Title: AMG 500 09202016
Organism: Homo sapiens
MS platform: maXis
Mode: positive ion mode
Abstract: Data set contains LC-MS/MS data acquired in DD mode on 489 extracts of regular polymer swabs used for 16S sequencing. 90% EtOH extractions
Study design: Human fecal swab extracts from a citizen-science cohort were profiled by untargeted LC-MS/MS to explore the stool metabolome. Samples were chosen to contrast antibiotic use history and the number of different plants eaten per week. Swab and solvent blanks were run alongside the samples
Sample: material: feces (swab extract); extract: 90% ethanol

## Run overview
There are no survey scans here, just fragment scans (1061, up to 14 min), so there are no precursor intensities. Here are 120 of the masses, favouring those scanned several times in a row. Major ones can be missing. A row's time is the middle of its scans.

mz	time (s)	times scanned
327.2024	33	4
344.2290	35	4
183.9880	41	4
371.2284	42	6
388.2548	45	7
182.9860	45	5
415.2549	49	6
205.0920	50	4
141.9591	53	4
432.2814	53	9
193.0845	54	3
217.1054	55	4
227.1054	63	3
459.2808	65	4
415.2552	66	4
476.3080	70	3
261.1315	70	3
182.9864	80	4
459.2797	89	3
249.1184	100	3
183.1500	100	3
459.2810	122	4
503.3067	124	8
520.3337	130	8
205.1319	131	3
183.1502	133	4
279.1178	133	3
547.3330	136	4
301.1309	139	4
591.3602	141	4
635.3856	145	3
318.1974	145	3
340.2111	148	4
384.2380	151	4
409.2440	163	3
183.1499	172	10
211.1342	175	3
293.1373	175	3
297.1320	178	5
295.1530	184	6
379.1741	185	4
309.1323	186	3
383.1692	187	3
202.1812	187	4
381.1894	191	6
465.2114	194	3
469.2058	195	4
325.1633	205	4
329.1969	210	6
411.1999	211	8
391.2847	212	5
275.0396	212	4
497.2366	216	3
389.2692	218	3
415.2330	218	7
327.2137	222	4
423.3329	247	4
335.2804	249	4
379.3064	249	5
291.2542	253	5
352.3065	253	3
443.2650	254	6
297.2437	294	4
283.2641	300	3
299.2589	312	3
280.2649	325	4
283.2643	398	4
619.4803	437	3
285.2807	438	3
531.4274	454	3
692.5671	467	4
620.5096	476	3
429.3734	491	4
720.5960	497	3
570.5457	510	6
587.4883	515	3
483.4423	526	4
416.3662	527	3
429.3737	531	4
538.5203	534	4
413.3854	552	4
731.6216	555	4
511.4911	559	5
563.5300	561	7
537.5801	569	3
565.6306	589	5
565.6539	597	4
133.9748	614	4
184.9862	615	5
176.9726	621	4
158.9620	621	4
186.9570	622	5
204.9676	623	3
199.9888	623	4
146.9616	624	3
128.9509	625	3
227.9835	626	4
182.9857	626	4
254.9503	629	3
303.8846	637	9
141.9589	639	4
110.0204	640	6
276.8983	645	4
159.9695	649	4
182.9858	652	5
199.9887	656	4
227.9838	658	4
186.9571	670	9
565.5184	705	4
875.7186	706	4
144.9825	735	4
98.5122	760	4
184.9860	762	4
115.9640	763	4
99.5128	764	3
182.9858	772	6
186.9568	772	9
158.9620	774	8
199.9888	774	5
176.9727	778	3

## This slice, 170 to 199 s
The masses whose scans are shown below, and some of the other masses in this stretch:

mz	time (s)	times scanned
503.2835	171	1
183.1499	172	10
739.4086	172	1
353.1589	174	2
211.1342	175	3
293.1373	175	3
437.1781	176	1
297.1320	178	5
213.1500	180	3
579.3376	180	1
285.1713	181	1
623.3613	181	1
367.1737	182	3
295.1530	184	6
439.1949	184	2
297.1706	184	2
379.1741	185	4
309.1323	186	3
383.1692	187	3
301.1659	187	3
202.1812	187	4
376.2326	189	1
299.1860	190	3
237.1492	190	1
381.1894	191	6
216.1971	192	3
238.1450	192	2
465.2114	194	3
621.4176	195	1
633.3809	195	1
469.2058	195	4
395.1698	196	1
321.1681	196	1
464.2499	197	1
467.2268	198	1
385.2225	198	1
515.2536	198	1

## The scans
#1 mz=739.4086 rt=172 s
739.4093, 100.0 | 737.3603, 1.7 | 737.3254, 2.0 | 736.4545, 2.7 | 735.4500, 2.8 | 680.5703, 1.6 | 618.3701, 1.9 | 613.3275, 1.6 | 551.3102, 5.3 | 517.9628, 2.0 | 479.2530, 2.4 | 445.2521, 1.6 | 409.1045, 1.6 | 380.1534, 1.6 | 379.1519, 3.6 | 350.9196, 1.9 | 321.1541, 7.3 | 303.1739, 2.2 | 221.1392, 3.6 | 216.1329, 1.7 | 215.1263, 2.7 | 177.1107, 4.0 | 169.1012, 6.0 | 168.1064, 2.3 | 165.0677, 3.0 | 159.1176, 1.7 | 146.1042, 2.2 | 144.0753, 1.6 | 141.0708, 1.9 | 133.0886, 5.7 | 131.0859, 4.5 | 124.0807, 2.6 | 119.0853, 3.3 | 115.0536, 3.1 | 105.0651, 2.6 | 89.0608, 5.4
C33H64NaO16+; most likely C33H64O16 as [M+Na]+. No structure assigned. Another ion of the same compound would help confirm this.

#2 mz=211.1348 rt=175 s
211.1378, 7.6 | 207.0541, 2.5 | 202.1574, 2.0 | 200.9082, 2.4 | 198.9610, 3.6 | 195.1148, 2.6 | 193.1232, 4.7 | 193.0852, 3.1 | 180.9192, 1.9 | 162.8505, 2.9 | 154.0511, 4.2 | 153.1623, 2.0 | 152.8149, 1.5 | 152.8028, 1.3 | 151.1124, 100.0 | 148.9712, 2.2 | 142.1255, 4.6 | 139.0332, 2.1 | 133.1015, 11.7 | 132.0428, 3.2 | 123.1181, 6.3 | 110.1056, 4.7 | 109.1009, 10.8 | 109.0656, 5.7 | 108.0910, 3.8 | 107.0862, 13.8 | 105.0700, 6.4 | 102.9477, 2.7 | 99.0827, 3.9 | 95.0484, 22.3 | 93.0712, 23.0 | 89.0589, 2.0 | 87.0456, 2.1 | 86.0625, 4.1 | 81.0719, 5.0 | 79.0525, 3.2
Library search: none. Formula: undetermined. By mass alone: 151.1124 C10H15O+, 133.1015 C10H13+, 109.0656 C7H9O+, 107.0862 C8H11+, 105.0700 C8H9+.

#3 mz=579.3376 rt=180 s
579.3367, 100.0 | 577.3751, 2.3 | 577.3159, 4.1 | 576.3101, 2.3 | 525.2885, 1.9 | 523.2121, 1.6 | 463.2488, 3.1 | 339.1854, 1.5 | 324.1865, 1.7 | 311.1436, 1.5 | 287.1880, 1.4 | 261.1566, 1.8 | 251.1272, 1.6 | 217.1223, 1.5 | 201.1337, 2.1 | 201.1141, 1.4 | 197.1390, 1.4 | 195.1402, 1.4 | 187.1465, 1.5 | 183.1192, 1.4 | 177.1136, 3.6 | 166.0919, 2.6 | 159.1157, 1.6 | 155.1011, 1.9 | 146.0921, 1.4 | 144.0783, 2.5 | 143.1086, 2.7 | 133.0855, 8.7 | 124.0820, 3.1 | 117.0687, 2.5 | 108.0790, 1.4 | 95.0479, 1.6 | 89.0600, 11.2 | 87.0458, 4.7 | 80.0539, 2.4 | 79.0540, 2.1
Tentative composition C28H51O12+.

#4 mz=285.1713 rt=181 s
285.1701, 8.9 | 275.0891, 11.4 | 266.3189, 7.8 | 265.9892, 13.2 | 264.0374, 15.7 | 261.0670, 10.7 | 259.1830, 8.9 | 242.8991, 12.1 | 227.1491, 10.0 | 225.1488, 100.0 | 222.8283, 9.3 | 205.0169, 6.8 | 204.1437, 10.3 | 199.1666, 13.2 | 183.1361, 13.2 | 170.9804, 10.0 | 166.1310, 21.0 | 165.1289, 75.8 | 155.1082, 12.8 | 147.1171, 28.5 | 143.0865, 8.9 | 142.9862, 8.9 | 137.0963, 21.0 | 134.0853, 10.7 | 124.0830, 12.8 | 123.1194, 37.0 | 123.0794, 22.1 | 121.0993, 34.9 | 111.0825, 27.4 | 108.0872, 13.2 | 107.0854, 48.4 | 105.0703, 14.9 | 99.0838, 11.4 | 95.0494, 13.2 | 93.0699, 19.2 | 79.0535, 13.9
Tentative composition C15H25O5+.

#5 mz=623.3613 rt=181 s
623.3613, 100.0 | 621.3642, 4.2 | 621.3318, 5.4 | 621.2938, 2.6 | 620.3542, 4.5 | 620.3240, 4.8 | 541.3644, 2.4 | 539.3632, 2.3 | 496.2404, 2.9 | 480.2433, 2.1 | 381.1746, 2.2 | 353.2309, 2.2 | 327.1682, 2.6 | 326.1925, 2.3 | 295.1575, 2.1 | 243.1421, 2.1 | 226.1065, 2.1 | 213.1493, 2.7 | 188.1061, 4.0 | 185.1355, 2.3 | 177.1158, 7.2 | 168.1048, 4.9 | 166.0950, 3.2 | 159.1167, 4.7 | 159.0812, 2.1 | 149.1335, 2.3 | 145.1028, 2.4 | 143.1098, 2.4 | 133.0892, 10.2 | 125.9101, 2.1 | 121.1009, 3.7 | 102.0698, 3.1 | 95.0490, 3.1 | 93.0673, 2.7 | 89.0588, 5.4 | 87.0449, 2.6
Tentative composition C30H55O13+. A better scan would help confirm this.

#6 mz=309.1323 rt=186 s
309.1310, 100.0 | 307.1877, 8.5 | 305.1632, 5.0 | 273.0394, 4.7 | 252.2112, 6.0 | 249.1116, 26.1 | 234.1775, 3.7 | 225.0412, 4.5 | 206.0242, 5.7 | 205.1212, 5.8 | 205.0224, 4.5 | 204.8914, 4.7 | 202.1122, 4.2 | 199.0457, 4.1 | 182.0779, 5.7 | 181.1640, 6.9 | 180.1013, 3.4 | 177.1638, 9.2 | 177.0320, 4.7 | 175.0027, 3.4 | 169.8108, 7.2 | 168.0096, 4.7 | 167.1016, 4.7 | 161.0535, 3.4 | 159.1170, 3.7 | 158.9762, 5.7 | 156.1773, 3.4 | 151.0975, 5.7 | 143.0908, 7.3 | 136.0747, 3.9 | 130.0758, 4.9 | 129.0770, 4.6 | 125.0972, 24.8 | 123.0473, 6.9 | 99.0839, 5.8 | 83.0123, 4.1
Tentative composition C14H22NaO6+. A better scan would help confirm this.

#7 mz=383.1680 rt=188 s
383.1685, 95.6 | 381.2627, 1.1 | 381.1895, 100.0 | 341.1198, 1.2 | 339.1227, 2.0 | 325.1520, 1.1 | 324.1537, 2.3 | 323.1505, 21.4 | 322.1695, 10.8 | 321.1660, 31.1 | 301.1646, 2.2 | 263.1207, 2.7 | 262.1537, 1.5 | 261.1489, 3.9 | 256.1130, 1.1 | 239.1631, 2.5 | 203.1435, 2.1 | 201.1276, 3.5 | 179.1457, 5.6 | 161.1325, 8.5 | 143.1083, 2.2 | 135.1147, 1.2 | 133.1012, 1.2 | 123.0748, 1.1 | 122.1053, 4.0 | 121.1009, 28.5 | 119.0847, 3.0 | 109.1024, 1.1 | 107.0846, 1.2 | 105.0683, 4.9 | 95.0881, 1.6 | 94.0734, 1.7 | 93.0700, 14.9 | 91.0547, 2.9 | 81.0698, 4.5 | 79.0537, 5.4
C17H28NaO8+; most likely C17H28O8 as [M+Na]+. No structure assigned.

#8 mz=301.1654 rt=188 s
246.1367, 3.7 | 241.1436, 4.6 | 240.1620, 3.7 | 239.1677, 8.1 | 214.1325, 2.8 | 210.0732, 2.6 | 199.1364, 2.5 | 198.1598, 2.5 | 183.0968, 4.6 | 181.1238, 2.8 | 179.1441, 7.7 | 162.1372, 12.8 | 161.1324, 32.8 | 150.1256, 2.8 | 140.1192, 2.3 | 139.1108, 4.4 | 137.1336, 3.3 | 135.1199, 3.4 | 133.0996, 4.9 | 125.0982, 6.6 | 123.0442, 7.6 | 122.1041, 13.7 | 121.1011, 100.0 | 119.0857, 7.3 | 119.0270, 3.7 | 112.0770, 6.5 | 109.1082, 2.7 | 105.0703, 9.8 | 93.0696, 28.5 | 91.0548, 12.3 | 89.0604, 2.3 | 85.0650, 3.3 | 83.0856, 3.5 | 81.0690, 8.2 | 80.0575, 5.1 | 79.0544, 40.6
C15H25O6+; most likely C15H24O6 as [M+H]+. No structure assigned.

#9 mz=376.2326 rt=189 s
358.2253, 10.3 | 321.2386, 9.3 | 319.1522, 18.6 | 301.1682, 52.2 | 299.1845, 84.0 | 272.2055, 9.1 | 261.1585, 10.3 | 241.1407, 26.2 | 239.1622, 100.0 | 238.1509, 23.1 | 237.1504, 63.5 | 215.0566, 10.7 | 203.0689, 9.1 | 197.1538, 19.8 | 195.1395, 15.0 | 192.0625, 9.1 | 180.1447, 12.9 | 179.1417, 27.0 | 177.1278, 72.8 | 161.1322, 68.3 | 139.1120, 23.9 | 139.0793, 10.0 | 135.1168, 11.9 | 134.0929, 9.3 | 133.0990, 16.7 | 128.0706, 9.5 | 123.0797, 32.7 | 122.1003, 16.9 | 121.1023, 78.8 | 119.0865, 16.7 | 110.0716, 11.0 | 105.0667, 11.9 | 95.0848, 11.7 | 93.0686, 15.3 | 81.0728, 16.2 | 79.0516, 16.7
C18H34NO7+; most likely C18H30O7 as [M+NH4]+. No structure assigned.

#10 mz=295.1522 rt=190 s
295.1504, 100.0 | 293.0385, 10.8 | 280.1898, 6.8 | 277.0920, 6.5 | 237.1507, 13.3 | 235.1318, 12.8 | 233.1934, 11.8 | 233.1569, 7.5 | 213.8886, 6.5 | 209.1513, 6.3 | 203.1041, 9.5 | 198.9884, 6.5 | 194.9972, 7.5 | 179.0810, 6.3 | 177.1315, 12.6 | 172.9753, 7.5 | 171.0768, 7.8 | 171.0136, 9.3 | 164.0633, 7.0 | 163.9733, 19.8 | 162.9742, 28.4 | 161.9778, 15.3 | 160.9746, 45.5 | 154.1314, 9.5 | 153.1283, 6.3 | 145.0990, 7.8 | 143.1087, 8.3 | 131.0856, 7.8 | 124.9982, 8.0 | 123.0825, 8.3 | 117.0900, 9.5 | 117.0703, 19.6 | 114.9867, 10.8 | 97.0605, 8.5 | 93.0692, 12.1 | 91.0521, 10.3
The ion is C14H24NaO5+. A better scan would help confirm this.

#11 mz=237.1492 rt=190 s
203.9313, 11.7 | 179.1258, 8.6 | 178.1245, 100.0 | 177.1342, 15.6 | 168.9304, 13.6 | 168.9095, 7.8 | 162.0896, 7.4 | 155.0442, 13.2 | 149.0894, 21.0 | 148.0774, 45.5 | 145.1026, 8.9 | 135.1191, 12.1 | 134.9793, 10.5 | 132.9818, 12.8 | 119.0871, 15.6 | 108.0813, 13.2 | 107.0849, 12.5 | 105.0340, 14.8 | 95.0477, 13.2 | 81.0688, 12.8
Tentative composition C14H21O3+. A better scan would help confirm this. Much of the strong signal is not assigned to this ion.

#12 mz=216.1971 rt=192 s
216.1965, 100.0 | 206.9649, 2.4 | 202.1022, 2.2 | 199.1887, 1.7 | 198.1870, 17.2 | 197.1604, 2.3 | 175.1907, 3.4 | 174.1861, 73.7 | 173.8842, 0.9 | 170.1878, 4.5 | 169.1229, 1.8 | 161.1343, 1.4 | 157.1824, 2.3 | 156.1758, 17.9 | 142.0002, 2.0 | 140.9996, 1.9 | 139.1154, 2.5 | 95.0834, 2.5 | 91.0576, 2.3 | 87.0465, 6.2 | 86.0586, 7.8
C12H26NO2+; most likely C12H25NO2 as [M+H]+. No structure assigned. A better scan would help confirm this.
Candidates for C12H25NO2 [M+H]+, with the chance of each:
- CC(=O)NCCCCCCCCCCO (in silico), p=0.11
- CCCCCCCCN(CCO)C(C)=O (in silico), p=0.03
- something else, p=0.86

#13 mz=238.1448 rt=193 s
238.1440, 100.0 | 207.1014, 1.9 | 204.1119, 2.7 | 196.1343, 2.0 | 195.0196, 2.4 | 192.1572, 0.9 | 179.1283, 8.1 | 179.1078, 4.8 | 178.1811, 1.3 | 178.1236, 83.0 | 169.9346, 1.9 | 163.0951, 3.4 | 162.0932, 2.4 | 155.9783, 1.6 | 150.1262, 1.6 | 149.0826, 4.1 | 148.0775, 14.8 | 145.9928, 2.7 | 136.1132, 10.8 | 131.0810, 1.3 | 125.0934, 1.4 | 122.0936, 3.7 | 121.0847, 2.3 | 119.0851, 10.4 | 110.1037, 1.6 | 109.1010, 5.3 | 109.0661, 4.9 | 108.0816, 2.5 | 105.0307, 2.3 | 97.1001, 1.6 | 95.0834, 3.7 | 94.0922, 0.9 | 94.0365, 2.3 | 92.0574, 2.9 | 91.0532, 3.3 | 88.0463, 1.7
C13H20NO3+; most likely C13H19NO3 as [M+H]+. No structure assigned. A better scan would help confirm this.

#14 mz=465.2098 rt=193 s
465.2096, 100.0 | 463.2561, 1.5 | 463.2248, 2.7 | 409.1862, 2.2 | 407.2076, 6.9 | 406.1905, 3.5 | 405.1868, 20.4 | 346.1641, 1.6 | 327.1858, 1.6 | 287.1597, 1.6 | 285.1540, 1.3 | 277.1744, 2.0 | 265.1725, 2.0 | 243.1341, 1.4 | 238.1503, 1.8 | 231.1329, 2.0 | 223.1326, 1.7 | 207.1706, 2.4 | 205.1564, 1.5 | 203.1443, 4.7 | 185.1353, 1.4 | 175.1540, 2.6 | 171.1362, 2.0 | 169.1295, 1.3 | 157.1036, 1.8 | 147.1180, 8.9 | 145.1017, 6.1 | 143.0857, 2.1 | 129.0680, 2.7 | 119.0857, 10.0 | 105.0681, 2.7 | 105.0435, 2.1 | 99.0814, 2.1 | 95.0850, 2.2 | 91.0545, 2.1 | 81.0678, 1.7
Tentative composition C22H34NaO9+.

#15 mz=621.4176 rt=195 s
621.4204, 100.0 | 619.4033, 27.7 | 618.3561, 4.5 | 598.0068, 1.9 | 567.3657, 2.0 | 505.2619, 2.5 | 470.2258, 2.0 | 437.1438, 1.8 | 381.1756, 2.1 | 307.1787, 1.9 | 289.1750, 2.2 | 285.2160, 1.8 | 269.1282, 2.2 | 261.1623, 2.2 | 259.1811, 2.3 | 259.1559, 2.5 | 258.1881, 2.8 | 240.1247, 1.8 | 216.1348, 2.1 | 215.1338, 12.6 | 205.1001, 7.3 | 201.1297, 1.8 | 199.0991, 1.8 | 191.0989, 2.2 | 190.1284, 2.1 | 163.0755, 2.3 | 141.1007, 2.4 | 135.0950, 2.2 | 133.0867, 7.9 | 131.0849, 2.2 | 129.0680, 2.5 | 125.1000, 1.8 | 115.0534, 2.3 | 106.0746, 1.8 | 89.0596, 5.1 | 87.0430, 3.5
Tentative composition C30H62NaO11+. Another ion of the same compound would help confirm this.

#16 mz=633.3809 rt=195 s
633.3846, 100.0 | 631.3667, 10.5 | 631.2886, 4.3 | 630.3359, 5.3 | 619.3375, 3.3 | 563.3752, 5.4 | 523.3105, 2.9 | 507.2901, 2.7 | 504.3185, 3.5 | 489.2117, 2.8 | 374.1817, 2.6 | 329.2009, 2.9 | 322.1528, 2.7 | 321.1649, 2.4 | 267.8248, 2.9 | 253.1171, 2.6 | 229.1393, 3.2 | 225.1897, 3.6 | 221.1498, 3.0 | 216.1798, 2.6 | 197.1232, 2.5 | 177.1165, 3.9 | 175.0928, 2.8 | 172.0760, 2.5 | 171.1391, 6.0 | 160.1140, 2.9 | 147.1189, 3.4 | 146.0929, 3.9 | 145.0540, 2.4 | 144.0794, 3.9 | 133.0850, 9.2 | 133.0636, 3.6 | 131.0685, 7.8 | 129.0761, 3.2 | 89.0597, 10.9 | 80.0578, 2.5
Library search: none. Formula: undetermined. By mass alone: 171.1391 C10H19O2+, 89.0597 C4H9O2+.

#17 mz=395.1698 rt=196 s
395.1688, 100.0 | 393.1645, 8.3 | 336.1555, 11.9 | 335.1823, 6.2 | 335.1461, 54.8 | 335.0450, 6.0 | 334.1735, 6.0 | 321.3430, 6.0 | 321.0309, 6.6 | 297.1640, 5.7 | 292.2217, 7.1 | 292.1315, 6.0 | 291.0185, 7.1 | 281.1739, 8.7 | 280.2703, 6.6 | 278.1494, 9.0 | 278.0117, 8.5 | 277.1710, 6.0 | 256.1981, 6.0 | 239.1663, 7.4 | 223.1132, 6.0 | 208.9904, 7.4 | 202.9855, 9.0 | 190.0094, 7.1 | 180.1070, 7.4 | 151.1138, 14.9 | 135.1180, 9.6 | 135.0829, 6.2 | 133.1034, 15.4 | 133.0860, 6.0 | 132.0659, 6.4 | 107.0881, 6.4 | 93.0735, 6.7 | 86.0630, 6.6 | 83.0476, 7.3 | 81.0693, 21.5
Tentative composition C18H28NaO8+. A better scan would help confirm this.

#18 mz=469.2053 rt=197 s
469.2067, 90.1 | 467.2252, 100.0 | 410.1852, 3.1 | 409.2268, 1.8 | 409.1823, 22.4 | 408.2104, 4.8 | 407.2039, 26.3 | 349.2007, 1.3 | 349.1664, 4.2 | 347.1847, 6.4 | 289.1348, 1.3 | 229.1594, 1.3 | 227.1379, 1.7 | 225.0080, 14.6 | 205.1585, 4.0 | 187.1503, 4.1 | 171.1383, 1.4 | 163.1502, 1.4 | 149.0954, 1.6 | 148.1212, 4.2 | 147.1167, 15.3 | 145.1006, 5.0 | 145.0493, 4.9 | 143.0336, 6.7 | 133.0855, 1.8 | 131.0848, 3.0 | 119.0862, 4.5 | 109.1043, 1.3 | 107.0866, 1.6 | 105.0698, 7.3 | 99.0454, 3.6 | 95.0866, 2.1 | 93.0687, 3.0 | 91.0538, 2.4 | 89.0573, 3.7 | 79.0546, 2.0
Tentative composition C21H34NaO10+. Another ion of the same compound would help confirm this.

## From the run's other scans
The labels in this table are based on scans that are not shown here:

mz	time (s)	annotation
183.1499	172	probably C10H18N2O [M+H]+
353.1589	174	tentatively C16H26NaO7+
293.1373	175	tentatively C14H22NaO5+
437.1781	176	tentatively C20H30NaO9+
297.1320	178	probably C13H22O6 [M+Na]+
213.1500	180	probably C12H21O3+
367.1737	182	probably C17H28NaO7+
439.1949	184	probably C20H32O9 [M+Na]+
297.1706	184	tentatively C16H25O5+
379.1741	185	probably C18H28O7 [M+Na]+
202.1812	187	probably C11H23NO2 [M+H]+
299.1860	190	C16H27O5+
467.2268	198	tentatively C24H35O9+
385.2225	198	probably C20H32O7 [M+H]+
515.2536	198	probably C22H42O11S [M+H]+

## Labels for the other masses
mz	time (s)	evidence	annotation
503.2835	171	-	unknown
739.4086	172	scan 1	probably C33H64O16 [M+Na]+
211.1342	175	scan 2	unknown
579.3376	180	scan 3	tentatively C28H51O12+
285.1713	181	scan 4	tentatively C15H25O5+
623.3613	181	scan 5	tentatively C30H55O13+
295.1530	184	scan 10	probably C14H24NaO5+
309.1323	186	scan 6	tentatively C14H22NaO6+
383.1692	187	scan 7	probably C17H28O8 [M+Na]+
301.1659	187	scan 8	probably C15H24O6 [M+H]+
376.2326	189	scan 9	probably C18H30O7 [M+NH4]+
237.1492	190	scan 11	tentatively C14H21O3+ (the spectrum may be mixed)
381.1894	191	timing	probably [M+Na]+ of the molecule that gives 376.2326 (C18H30O7)
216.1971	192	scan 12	probably C12H25NO2 [M+H]+
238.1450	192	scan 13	probably C13H19NO3 [M+H]+
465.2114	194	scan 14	tentatively C22H34NaO9+
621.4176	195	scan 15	tentatively C30H62NaO11+
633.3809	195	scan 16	unknown
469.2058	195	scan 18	tentatively C21H34NaO10+
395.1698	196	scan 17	tentatively C18H28NaO8+
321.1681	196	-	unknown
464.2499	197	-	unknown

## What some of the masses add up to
- At 189 s, 2 masses probably come from one molecule, C18H30O7: 376.2326 [M+NH4]+ and 381.1894 [M+Na]+.